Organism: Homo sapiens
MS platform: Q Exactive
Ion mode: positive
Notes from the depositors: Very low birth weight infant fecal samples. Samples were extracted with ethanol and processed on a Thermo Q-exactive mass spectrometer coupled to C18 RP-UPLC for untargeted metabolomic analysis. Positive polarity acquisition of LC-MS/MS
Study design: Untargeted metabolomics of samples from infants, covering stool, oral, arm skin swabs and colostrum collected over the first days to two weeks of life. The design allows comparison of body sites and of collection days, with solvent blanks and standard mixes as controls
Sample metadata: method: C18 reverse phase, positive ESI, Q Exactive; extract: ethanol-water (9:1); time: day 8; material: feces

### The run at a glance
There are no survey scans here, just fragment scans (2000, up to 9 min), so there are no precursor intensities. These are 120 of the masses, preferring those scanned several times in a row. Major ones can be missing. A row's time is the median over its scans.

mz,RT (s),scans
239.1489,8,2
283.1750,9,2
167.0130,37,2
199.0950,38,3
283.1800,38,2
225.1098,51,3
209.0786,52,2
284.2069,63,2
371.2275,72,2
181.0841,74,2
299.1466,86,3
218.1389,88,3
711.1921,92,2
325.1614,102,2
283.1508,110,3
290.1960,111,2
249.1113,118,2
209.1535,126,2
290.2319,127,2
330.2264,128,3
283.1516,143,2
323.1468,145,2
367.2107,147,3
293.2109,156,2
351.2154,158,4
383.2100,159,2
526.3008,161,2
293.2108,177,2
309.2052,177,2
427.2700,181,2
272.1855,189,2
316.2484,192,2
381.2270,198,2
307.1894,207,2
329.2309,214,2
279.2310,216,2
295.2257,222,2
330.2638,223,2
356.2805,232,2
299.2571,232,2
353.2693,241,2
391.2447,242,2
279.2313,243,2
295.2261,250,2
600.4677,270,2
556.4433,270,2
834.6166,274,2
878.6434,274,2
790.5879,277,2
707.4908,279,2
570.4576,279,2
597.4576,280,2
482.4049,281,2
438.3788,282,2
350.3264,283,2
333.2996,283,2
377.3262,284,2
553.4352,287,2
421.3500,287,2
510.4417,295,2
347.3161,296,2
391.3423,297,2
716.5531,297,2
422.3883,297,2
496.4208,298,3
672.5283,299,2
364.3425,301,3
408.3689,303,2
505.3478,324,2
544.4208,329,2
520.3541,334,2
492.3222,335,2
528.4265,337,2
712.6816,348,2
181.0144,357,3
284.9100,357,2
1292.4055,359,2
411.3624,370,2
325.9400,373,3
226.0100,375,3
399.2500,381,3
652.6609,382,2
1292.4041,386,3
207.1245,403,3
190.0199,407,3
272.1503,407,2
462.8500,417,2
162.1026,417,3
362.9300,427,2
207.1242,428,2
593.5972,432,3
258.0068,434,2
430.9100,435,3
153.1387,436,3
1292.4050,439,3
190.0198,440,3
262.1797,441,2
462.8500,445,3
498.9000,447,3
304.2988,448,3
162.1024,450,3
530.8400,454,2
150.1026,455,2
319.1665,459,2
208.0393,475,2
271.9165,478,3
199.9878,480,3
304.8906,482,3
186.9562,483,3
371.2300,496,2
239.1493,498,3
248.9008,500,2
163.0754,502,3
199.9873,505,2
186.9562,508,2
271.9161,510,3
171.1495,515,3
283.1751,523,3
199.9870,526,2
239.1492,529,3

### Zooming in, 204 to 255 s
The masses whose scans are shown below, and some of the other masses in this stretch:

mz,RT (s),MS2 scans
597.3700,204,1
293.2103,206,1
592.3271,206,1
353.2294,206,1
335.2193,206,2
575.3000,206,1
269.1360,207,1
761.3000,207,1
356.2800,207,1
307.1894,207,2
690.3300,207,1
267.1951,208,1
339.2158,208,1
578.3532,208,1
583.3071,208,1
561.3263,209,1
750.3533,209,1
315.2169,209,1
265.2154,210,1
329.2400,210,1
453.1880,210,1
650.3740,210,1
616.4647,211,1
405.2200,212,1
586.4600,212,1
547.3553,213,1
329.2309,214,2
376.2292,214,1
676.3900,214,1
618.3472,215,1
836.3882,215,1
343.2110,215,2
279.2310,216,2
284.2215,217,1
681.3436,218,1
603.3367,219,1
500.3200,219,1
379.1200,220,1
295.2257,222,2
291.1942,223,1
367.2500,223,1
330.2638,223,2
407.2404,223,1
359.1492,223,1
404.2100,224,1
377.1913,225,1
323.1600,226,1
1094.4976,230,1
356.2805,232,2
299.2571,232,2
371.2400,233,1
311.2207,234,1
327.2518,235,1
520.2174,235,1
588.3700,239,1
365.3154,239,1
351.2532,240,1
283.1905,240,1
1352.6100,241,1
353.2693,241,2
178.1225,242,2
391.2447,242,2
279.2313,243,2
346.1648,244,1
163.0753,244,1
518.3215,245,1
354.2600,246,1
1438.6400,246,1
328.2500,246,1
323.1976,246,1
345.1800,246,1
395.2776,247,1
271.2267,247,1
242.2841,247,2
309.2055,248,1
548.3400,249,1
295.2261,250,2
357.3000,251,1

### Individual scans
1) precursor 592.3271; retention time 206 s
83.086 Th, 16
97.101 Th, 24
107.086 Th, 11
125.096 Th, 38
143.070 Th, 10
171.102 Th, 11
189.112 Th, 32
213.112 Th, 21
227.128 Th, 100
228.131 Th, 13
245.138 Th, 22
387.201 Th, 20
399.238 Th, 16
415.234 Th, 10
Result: Tentative composition C28H50NO12+.
Peaks:
m/z 83.086 C6H11+
m/z 97.101 C7H13+
m/z 107.086 C8H11+
m/z 125.096 C8H13O+
m/z 143.070 C7H11O3+
m/z 171.102 C9H15O3+
m/z 189.112 C9H17O4+
m/z 213.112 C11H17O4+
m/z 227.128 C12H19O4+
m/z 245.138 C12H21O5+
m/z 387.201 C19H31O8+
m/z 399.238 C21H35O7+
m/z 415.234 C21H35O8+

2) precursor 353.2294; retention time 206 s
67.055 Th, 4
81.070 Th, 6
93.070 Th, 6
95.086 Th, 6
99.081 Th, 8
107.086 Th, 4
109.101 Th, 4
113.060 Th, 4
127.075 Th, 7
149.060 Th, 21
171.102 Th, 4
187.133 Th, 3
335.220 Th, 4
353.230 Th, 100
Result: Tentative composition C18H34NaO5+. Confidence 0.79.
Peaks:
m/z 67.055 C5H7+
m/z 81.070 C6H9+
m/z 93.070 C7H9+
m/z 95.086 C7H11+
m/z 99.081 C6H11O+
m/z 107.086 C8H11+
m/z 109.101 C8H13+
m/z 113.060 C6H9O2+
m/z 127.075 C7H11O2+
m/z 149.060 C9H9O2+
m/z 171.102 C9H15O3+
m/z 187.133 C10H19O3+
m/z 335.220 C18H32NaO4+ (H2O lost)
m/z 353.230 C18H34NaO5+ precursor

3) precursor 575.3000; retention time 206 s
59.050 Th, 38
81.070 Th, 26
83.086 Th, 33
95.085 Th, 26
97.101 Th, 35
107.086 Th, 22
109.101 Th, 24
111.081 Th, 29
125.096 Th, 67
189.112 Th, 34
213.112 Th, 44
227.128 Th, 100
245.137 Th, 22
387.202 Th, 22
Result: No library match. Ranked ion formulas (unconfirmed): C35H43O7+ 0.22. Fragments with one fitting formula: 109.101 C8H13+, 107.086 C8H11+, 97.101 C7H13+, 95.085 C7H11+, 83.086 C6H11+, 81.070 C6H9+, 59.050 C3H7O+.

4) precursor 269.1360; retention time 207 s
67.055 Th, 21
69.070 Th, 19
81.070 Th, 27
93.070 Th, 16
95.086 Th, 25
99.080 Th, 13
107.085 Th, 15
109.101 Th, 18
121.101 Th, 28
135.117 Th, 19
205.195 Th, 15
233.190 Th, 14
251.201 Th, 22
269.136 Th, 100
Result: Tentative composition C12H22NaO5+. This spectrum alone may not be enough to confirm it. Confidence 0.71.
Peaks:
m/z 67.055 C5H7+
m/z 69.070 C5H9+
m/z 81.070 C6H9+
m/z 93.070 C7H9+
m/z 95.086 C7H11+
m/z 99.080 C6H11O+
m/z 107.085 C8H11+
m/z 109.101 C8H13+
m/z 121.101 C9H13+
m/z 135.117 C10H15+
m/z 269.136 C12H22NaO5+ precursor

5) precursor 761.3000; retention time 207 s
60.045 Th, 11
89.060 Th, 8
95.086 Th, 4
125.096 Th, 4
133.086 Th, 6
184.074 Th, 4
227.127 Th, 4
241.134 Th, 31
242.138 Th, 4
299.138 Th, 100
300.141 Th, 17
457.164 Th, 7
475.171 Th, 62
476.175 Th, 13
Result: Ion C39H45N4O12+, likely [M+H]+ of C39H44N4O12; structure open. Confidence 0.91. Likely class: Tetrapyrroles and derivatives.
Peaks:
m/z 60.045 C2H6NO+
m/z 89.060 C4H9O2+
m/z 125.096 C8H13O+
m/z 133.086 C6H13O3+
m/z 241.134 C15H17N2O+
m/z 299.138 C17H19N2O3+
m/z 475.171 C23H27N2O9+
Ranked candidates for C39H44N4O12 [M+H]+:
0.25 Bilirubin glucuronide, C=CC1=C(C)C(=Cc2[nH]c(Cc3[nH]c(C=C4NC(=O)C(C)=C4C=C)c(C)c3CCC(=O)O)c(CCC(=O)OC3OC(C(=O)O)C(O)C(O)C3O)c2C)NC1=O
0.21 mono(glucosyluronic acid)bilirubin, C=CC1=C(C)C(=Cc2[nH]c(Cc3[nH]c(C=C4NC(=O)C(C)=C4C=C)c(C)c3CCC(=O)OC3OC(C(=O)O)C(O)C(O)C3O)c(CCC(=O)O)c2C)NC1=O
0.06 C=CC1=C(C)C(=Cc2[nH]c(Cc3[nH]c(C=C4NC(=O)C(C)=C4C=C)c(C)c3CCC(=O)O)c(CCC(=O)OC3C(O)OC(C(=O)O)C(O)C3O)c2C)NC1=O
0.48 other

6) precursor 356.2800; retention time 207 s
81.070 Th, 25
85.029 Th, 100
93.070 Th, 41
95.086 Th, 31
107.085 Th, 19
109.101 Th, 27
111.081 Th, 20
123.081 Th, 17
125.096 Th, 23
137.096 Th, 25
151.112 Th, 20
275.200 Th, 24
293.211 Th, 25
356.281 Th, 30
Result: Ion C20H38NO4+, likely [M+H]+ of C20H37NO4; structure open. Confidence 0.84.
Peaks:
m/z 81.070 C6H9+
m/z 85.029 C4H5O2+
m/z 93.070 C7H9+
m/z 95.086 C7H11+
m/z 107.085 C8H11+
m/z 109.101 C8H13+
m/z 111.081 C7H11O+
m/z 123.081 C8H11O+
m/z 125.096 C8H13O+
m/z 137.096 C9H13O+
m/z 151.112 C10H15O+
m/z 275.200 C18H27O2+
m/z 293.211 C18H29O3+
m/z 356.281 C20H38NO4+ precursor

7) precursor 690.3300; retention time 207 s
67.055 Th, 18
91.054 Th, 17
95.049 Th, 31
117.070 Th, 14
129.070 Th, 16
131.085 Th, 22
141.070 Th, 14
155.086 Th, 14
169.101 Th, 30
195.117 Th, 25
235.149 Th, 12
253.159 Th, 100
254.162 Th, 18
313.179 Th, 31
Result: Ion C32H52NO15+, likely [M+NH4]+ of C32H48O15; structure open. Confidence 0.82.
Peaks:
m/z 67.055 C5H7+
m/z 91.054 C7H7+
m/z 95.049 C6H7O+
m/z 117.070 C9H9+
m/z 129.070 C10H9+
m/z 131.085 C10H11+
m/z 141.070 C11H9+
m/z 155.086 C12H11+
m/z 169.101 C13H13+
m/z 195.117 C15H15+
m/z 235.149 C18H19+
m/z 253.159 C18H21O+
m/z 313.179 C20H25O3+

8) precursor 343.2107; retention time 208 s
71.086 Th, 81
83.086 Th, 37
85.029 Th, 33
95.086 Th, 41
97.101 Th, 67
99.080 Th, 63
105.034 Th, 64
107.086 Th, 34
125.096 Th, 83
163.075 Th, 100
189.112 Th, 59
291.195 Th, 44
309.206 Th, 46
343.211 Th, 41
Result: Tentative composition C18H31O6+. A better scan would help confirm this. Confidence 0.87.
Peaks:
m/z 71.086 C5H11+
m/z 83.086 C6H11+
m/z 85.029 C4H5O2+
m/z 95.086 C7H11+
m/z 97.101 C7H13+
m/z 99.080 C6H11O+
m/z 105.034 C7H5O+
m/z 107.086 C8H11+
m/z 125.096 C8H13O+
m/z 163.075 C10H11O2+
m/z 189.112 C9H17O4+
m/z 343.211 C18H31O6+ precursor

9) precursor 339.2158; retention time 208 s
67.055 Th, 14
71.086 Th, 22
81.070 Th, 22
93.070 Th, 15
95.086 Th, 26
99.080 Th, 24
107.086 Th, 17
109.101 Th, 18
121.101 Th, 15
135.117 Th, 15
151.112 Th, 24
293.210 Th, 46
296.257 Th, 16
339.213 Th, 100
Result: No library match. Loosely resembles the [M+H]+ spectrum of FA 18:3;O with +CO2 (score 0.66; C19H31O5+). Ranked ion formulas (unconfirmed): C19H31O5+ 0.90. If C19H31O5+: assigned product ions: 293.210 C18H29O3+, 151.112 C10H15O+, 135.117 C10H15+, 121.101 C9H13+, 109.101 C8H13+, 107.086 C8H11+, 99.080 C6H11O+, 95.086 C7H11+, 93.070 C7H9+, 81.070 C6H9+, 71.086 C5H11+, 67.055 C5H7+. Mass differences fit CH2O2 to 293.210.

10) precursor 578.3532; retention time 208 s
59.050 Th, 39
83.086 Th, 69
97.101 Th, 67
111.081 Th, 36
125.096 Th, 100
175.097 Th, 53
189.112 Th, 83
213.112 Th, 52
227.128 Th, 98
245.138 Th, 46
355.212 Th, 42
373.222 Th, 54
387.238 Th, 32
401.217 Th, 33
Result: Tentative composition C28H52NO11+.
Peaks:
m/z 59.050 C3H7O+
m/z 83.086 C6H11+
m/z 97.101 C7H13+
m/z 111.081 C7H11O+
m/z 125.096 C8H13O+
m/z 175.097 C8H15O4+
m/z 189.112 C9H17O4+
m/z 213.112 C11H17O4+
m/z 227.128 C12H19O4+
m/z 245.138 C12H21O5+
m/z 355.212 C19H31O6+
m/z 373.222 C19H33O7+
m/z 387.238 C20H35O7+
m/z 401.217 C20H33O8+

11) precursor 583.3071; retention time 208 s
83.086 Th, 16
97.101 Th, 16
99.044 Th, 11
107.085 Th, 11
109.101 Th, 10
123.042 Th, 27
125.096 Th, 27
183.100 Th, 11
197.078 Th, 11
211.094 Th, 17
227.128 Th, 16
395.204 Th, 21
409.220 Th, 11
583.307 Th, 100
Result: Tentative composition C28H48NaO11+.
Peaks:
m/z 83.086 C6H11+
m/z 97.101 C7H13+
m/z 99.044 C5H7O2+
m/z 107.085 C8H11+
m/z 109.101 C8H13+
m/z 123.042 C5H8NaO2+
m/z 125.096 C8H13O+
m/z 183.100 C8H16NaO3+
m/z 197.078 C8H14NaO4+
m/z 211.094 C9H16NaO4+
m/z 227.128 C12H19O4+
m/z 583.307 C28H48NaO11+ precursor

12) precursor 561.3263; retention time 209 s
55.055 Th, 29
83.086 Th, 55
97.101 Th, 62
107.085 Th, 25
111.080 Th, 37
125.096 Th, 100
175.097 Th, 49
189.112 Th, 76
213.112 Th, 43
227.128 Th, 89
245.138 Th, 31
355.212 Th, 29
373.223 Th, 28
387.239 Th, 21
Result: Tentative composition C28H49O11+.
Peaks:
m/z 55.055 C4H7+
m/z 83.086 C6H11+
m/z 97.101 C7H13+
m/z 107.085 C8H11+
m/z 111.080 C7H11O+
m/z 125.096 C8H13O+
m/z 175.097 C8H15O4+
m/z 189.112 C9H17O4+
m/z 213.112 C11H17O4+
m/z 227.128 C12H19O4+
m/z 245.138 C12H21O5+
m/z 355.212 C19H31O6+
m/z 373.223 C19H33O7+
m/z 387.239 C20H35O7+

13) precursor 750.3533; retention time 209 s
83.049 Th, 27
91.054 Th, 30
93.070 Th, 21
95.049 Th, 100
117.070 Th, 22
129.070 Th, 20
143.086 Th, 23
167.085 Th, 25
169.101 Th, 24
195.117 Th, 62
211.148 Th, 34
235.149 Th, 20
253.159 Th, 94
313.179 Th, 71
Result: Ion C34H56NO17+, likely [M+NH4]+ of C34H52O17; structure open. Confidence 0.75.
Peaks:
m/z 83.049 C5H7O+
m/z 91.054 C7H7+
m/z 93.070 C7H9+
m/z 95.049 C6H7O+
m/z 117.070 C9H9+
m/z 129.070 C10H9+
m/z 143.086 C11H11+
m/z 167.085 C13H11+
m/z 169.101 C13H13+
m/z 195.117 C15H15+
m/z 211.148 C16H19+
m/z 235.149 C18H19+
m/z 253.159 C18H21O+
m/z 313.179 C20H25O3+

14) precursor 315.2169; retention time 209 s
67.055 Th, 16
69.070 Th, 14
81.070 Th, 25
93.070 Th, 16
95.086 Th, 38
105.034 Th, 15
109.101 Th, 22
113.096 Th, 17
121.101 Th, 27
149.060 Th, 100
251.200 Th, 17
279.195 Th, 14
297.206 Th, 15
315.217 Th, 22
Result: Ion C17H31O5+, likely [M+H]+ of C17H30O5; structure open. Confidence 0.82.
Peaks:
m/z 67.055 C5H7+
m/z 69.070 C5H9+
m/z 81.070 C6H9+
m/z 93.070 C7H9+
m/z 95.086 C7H11+
m/z 105.034 C7H5O+
m/z 109.101 C8H13+
m/z 113.096 C7H13O+
m/z 121.101 C9H13+
m/z 149.060 C9H9O2+
m/z 251.200 C16H27O2+ (CH2O2 + H2O lost)
m/z 279.195 C17H27O3+ (2 H2O lost)
m/z 297.206 C17H29O4+ (H2O lost)
m/z 315.217 C17H31O5+ precursor

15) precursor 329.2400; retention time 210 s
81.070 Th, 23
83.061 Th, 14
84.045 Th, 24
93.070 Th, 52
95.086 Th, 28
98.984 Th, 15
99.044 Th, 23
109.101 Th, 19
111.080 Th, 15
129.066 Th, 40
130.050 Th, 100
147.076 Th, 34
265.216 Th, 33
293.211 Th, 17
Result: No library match. Formula: undetermined. Fragments with one fitting formula: 129.066 C5H9N2O2+, 109.101 C8H13+, 95.086 C7H11+, 93.070 C7H9+, 84.045 C4H6NO+, 83.061 C4H7N2+, 81.070 C6H9+. Possible markers: 84.045 (glutamate or glutamine fragment).

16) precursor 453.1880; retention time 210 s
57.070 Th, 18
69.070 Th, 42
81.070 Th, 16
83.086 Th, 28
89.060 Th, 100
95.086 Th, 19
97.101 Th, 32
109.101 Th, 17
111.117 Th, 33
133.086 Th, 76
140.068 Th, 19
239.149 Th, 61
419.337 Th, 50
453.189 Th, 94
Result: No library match. Ranked ion formulas (unconfirmed): C26H29O7+ 0.09. Fragments with one fitting formula: 111.117 C8H15+, 109.101 C8H13+, 97.101 C7H13+, 95.086 C7H11+, 89.060 C4H9O2+, 83.086 C6H11+, 81.070 C6H9+, 69.070 C5H9+, 57.070 C4H9+. Possible markers: 89.060 (polyethylene glycol unit).

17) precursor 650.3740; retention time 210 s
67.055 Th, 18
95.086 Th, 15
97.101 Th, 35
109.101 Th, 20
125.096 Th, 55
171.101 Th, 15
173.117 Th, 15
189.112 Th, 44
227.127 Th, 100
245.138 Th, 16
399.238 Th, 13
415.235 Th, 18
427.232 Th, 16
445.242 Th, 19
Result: Tentative composition C31H56NO13+.
Peaks:
m/z 67.055 C5H7+
m/z 95.086 C7H11+
m/z 97.101 C7H13+
m/z 109.101 C8H13+
m/z 125.096 C8H13O+
m/z 171.101 C9H15O3+
m/z 173.117 C9H17O3+
m/z 189.112 C9H17O4+
m/z 227.127 C12H19O4+
m/z 245.138 C12H21O5+
m/z 399.238 C21H35O7+
m/z 415.235 C21H35O8+
m/z 427.232 C22H35O8+
m/z 445.242 C22H37O9+

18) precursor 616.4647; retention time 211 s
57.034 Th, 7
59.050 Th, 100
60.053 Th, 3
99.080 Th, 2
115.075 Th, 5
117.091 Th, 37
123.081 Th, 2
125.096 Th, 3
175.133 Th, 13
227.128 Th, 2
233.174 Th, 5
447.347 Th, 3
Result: [M+NH4]+ of C30H62O11, probably PPG (10), CC(O)COC(C)COC(C)COC(C)COC(C)COC(C)COC(C)COC(C)COC(C)COC(C)CO. Confidence 0.80. Likely class: Organooxygen compounds.
Peaks:
m/z 57.034 C3H5O+
m/z 59.050 C3H7O+
m/z 115.075 C6H11O2+
m/z 117.091 C6H13O2+
m/z 175.133 C9H19O3+
m/z 233.174 C12H25O4+
Ranked candidates for C30H62O11 [M+NH4]+:
0.80 PPG (10), CC(O)COC(C)COC(C)COC(C)COC(C)COC(C)COC(C)COC(C)COC(C)COC(C)CO
0.06 CC(O)COC(C)COC(C)COC(C)COC(C)COCC(C)OCC(C)OCC(C)OCC(C)OCC(C)O
0.14 other

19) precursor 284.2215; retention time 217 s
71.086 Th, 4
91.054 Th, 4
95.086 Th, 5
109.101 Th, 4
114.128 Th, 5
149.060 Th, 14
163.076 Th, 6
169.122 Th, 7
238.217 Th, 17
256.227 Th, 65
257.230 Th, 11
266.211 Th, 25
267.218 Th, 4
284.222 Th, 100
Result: Ion formula C16H30NO3+; adduct and structure open. Confidence 0.96.
Peaks:
m/z 71.086 C5H11+
m/z 91.054 C7H7+
m/z 95.086 C7H11+
m/z 109.101 C8H13+
m/z 114.128 C7H16N+
m/z 149.060 C9H9O2+
m/z 169.122 C10H17O2+
m/z 238.217 C15H28NO+ (CH2O2 lost)
m/z 256.227 C15H30NO2+ (CO lost)
m/z 266.211 C16H28NO2+ (H2O lost)
m/z 284.222 C16H30NO3+ precursor

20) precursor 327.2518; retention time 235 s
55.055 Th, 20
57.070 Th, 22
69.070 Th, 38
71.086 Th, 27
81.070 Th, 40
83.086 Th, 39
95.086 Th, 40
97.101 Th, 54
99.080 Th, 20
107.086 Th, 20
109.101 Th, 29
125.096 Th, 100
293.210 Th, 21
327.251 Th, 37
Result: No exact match. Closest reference: FA 18:2;O ([M+H]+ 297.2424), shifted by +30.0106 (+CH2O). Formula C19H34O4, [M+H]+. Treat the relationship as a lead only.
Peaks:
m/z 55.055 C4H7+
m/z 57.070 C4H9+
m/z 69.070 C5H9+
m/z 71.086 C5H11+
m/z 81.070 C6H9+
m/z 83.086 C6H11+
m/z 95.086 C7H11+
m/z 97.101 C7H13+
m/z 99.080 C6H11O+
m/z 107.086 C8H11+
m/z 109.101 C8H13+
m/z 125.096 C8H13O+
m/z 327.251 C19H35O4+ precursor

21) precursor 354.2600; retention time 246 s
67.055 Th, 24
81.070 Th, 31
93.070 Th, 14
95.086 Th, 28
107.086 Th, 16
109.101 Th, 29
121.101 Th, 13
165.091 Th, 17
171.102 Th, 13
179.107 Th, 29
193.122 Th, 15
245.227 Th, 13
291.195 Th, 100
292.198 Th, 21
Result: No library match. Formula: undetermined. Fragments with one fitting formula: 121.101 C9H13+, 109.101 C8H13+, 107.086 C8H11+, 95.086 C7H11+, 93.070 C7H9+, 81.070 C6H9+, 67.055 C5H7+.

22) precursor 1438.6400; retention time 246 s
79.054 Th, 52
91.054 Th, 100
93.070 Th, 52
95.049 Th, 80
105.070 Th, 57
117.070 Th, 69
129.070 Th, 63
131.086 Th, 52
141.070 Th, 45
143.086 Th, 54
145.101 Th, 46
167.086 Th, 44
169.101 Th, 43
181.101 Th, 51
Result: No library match. Formula: undetermined. Fragments with one fitting formula: 169.101 C13H13+, 145.101 C11H13+, 143.086 C11H11+, 141.070 C11H9+, 131.086 C10H11+, 129.070 C10H9+, 117.070 C9H9+, 105.070 C8H9+, 93.070 C7H9+, 91.054 C7H7+, 79.054 C6H7+. Possible markers: 91.054 (benzyl or tropylium).

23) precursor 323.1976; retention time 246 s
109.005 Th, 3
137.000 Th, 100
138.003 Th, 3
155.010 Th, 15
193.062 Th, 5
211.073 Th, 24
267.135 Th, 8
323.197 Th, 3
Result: [M+H]+ of C15H31O5P, probably butyl 3-dibutoxyphosphorylpropanoate, CCCCOC(=O)CCP(=O)(OCCCC)OCCCC. Confidence 0.73. Likely class: Organic phosphonic acids and derivatives.
Peaks:
m/z 137.000 C3H6O4P+
m/z 155.010 C3H8O5P+
m/z 193.062 C7H14O4P+
m/z 211.073 C7H16O5P+
m/z 267.135 C11H24O5P+ (C4H8 lost)
m/z 323.197 C15H32O5P+ precursor
Ranked candidates for C15H31O5P [M+H]+:
0.73 butyl 3-dibutoxyphosphorylpropanoate, CCCCOC(=O)CCP(=O)(OCCCC)OCCCC
0.27 other

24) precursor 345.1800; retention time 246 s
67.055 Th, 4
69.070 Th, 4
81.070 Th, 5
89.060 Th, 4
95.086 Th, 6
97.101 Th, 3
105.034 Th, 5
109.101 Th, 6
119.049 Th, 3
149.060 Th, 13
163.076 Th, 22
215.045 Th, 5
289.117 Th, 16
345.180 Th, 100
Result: Elutes with scan 23, and the two masses fit one molecule, C15H31O5P, as [M+H]+ there and [M+Na]+ here. [M+Na]+ of C15H31O5P; best candidate, uncertain: butyl 3-dibutoxyphosphorylpropanoate, CCCCOC(=O)CCP(=O)(OCCCC)OCCCC. Confidence 0.68. Likely class: Organic phosphonic acids and derivatives. This ion alone may not settle the call.
Peaks:
m/z 67.055 C5H7+
m/z 69.070 C5H9+
m/z 81.070 C6H9+
m/z 89.060 C4H9O2+
m/z 95.086 C7H11+
m/z 97.101 C7H13+
m/z 105.034 C7H5O+
m/z 109.101 C8H13+
m/z 119.049 C8H7O+
m/z 149.060 C9H9O2+
m/z 163.076 C10H11O2+
m/z 215.045 C7H13NaO4P+
m/z 289.117 C11H23NaO5P+ (C4H8 lost)
m/z 345.180 C15H31NaO5P+ precursor

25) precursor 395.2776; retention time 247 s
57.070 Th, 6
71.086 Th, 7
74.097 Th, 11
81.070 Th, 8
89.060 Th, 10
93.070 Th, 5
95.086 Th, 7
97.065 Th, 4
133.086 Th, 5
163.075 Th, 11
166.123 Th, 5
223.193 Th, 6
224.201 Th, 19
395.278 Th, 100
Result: Tentative composition C23H39O5+. Confidence 0.82.
Peaks:
m/z 57.070 C4H9+
m/z 71.086 C5H11+
m/z 81.070 C6H9+
m/z 93.070 C7H9+
m/z 95.086 C7H11+
m/z 97.065 C6H9O+
m/z 163.075 C10H11O2+
m/z 395.278 C23H39O5+ precursor

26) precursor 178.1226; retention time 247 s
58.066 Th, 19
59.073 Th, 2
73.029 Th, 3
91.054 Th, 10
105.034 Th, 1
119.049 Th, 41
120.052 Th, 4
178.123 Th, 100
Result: Ion formula C11H16NO+; adduct and structure open. Confidence 1.00. Likely class: Benzene and substituted derivatives.
Peaks:
m/z 58.066 C3H8N+
m/z 91.054 C7H7+ (C4H9NO lost)
m/z 119.049 C8H7O+ (C3H9N lost)
m/z 178.123 C11H16NO+ precursor
Ranked candidates for C11H16NO [M]+:
0.34 (3-formylphenyl)methyl-trimethylazanium, C[N+](C)(C)Cc1cccc(C=O)c1
0.27 (2-formylphenyl)methyl-trimethylazanium, C[N+](C)(C)Cc1ccccc1C=O
0.16 trimethyl(phenacyl)azanium, C[N+](C)(C)CC(=O)c1ccccc1
0.04 (4-formylphenyl)methyl-trimethylazanium, C[N+](C)(C)Cc1ccc(C=O)cc1
0.19 other

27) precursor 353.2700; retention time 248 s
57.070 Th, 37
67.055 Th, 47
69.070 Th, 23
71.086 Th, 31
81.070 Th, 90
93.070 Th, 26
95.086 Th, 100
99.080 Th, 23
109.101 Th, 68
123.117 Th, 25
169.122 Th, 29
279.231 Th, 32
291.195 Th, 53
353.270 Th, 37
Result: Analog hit: FA 20:2;O | [M+H-H2O]+ | delta +46.0055 | +CH2O2. Ion formula C21H37O4+. The scaffold is a hypothesis.
Peaks:
m/z 57.070 C4H9+
m/z 67.055 C5H7+
m/z 69.070 C5H9+
m/z 71.086 C5H11+
m/z 81.070 C6H9+
m/z 93.070 C7H9+
m/z 95.086 C7H11+
m/z 99.080 C6H11O+
m/z 109.101 C8H13+
m/z 123.117 C9H15+
m/z 169.122 C10H17O2+
m/z 353.270 C21H37O4+ precursor

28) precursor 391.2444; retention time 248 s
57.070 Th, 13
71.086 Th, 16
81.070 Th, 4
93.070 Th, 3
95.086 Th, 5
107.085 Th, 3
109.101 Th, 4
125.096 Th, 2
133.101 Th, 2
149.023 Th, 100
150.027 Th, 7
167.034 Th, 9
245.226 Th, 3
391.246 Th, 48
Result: Ion C21H36NaO5+, likely [M+Na]+ of C21H36O5; structure open. A better scan would help confirm this. Confidence 0.88.
Peaks:
m/z 57.070 C4H9+
m/z 71.086 C5H11+
m/z 95.086 C7H11+
m/z 109.101 C8H13+
m/z 149.023 C8H5O3+
m/z 167.034 C8H7O4+
m/z 391.246 C21H36NaO5+ precursor

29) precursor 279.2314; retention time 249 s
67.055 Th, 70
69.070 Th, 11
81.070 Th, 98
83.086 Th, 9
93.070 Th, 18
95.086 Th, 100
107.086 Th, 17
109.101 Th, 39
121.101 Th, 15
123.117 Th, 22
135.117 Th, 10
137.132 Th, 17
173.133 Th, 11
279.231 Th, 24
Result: Ion formula C18H31O2+; adduct and structure open. Confidence 1.00. Likely class: Fatty Acyls.
Peaks:
m/z 67.055 C5H7+
m/z 69.070 C5H9+
m/z 81.070 C6H9+
m/z 83.086 C6H11+
m/z 93.070 C7H9+
m/z 95.086 C7H11+
m/z 107.086 C8H11+
m/z 109.101 C8H13+
m/z 121.101 C9H13+
m/z 123.117 C9H15+
m/z 135.117 C10H15+
m/z 137.132 C10H17+
m/z 279.231 C18H31O2+ precursor

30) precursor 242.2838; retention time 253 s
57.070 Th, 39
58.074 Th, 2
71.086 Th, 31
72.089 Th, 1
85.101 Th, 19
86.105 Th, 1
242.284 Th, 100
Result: Ion formula C16H36N+; adduct and structure open. Confidence 1.00. Likely class: Organonitrogen compounds.
Peaks:
m/z 57.070 C4H9+
m/z 71.086 C5H11+
m/z 85.101 C6H13+
m/z 242.284 C16H36N+ precursor

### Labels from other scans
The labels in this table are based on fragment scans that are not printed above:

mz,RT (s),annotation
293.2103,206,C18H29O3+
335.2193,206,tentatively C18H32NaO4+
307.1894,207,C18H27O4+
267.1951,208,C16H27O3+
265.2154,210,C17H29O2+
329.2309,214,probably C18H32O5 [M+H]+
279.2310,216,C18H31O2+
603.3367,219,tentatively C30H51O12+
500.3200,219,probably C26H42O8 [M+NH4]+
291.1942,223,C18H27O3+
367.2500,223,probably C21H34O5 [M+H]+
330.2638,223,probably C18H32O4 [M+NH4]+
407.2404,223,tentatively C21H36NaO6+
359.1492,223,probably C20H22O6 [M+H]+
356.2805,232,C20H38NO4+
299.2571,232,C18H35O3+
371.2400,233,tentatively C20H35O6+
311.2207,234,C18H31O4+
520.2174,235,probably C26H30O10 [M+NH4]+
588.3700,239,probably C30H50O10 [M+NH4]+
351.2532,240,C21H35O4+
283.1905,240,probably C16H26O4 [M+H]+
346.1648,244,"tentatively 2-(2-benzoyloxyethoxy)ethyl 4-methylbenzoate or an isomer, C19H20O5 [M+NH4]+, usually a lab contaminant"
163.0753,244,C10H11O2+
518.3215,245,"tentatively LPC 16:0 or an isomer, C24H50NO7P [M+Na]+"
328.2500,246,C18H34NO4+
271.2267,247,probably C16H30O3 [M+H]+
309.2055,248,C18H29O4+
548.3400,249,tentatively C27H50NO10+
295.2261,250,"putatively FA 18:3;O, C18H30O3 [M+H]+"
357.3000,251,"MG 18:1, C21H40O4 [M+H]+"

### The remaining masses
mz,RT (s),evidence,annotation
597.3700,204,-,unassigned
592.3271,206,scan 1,tentatively C28H50NO12+
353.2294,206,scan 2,tentatively C18H34NaO5+
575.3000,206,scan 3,unassigned
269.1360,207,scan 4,tentatively C12H22NaO5+
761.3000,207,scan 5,probably C39H44N4O12 [M+H]+
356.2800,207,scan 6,probably C20H37NO4 [M+H]+
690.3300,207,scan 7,probably C32H48O15 [M+NH4]+
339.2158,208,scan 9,unassigned
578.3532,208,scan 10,tentatively C28H52NO11+
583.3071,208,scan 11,tentatively C28H48NaO11+
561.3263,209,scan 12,tentatively C28H49O11+
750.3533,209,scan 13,probably C34H52O17 [M+NH4]+
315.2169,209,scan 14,probably C17H30O5 [M+H]+
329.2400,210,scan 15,unassigned
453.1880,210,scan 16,unassigned
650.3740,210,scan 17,tentatively C31H56NO13+
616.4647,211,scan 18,"likely PPG (10), C30H62O11 [M+NH4]+, usually a lab contaminant"
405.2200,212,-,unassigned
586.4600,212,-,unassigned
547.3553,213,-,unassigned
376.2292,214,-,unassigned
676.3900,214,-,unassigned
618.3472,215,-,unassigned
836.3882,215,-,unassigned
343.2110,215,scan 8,tentatively C18H31O6+
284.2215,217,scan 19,C16H30NO3+
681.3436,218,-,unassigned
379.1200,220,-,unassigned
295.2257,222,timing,probably [M+H-H2O]+ of the molecule that gives 330.2638 (C18H32O4)
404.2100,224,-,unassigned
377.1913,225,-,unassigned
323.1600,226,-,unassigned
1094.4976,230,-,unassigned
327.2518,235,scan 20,probably C19H34O4 [M+H]+
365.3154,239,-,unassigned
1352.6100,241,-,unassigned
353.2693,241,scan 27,C21H37O4+
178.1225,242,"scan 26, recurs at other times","C11H16NO+ (perhaps background, or a peak's tail)"
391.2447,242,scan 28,probably C21H36O5 [M+Na]+
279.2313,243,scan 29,C18H31O2+
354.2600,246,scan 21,unassigned
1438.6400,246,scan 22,unassigned
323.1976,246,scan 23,"likely butyl 3-dibutoxyphosphorylpropanoate, C15H31O5P [M+H]+, usually a lab contaminant"
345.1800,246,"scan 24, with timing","probably [M+Na]+ of the molecule that gives 323.1976 (likely butyl 3-dibutoxyphosphorylpropanoate), usually a lab contaminant"
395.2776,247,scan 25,tentatively C23H39O5+
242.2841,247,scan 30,C16H36N+

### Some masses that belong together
- At 223 s, 2 masses probably come from one molecule, C18H32O4: 330.2638 [M+NH4]+ and 295.2257 [M+H-H2O]+.
- At 246 s, 2 masses probably come from one molecule, likely butyl 3-dibutoxyphosphorylpropanoate (C15H31O5P), usually a lab contaminant: 323.1976 [M+H]+ and 345.1800 [M+Na]+.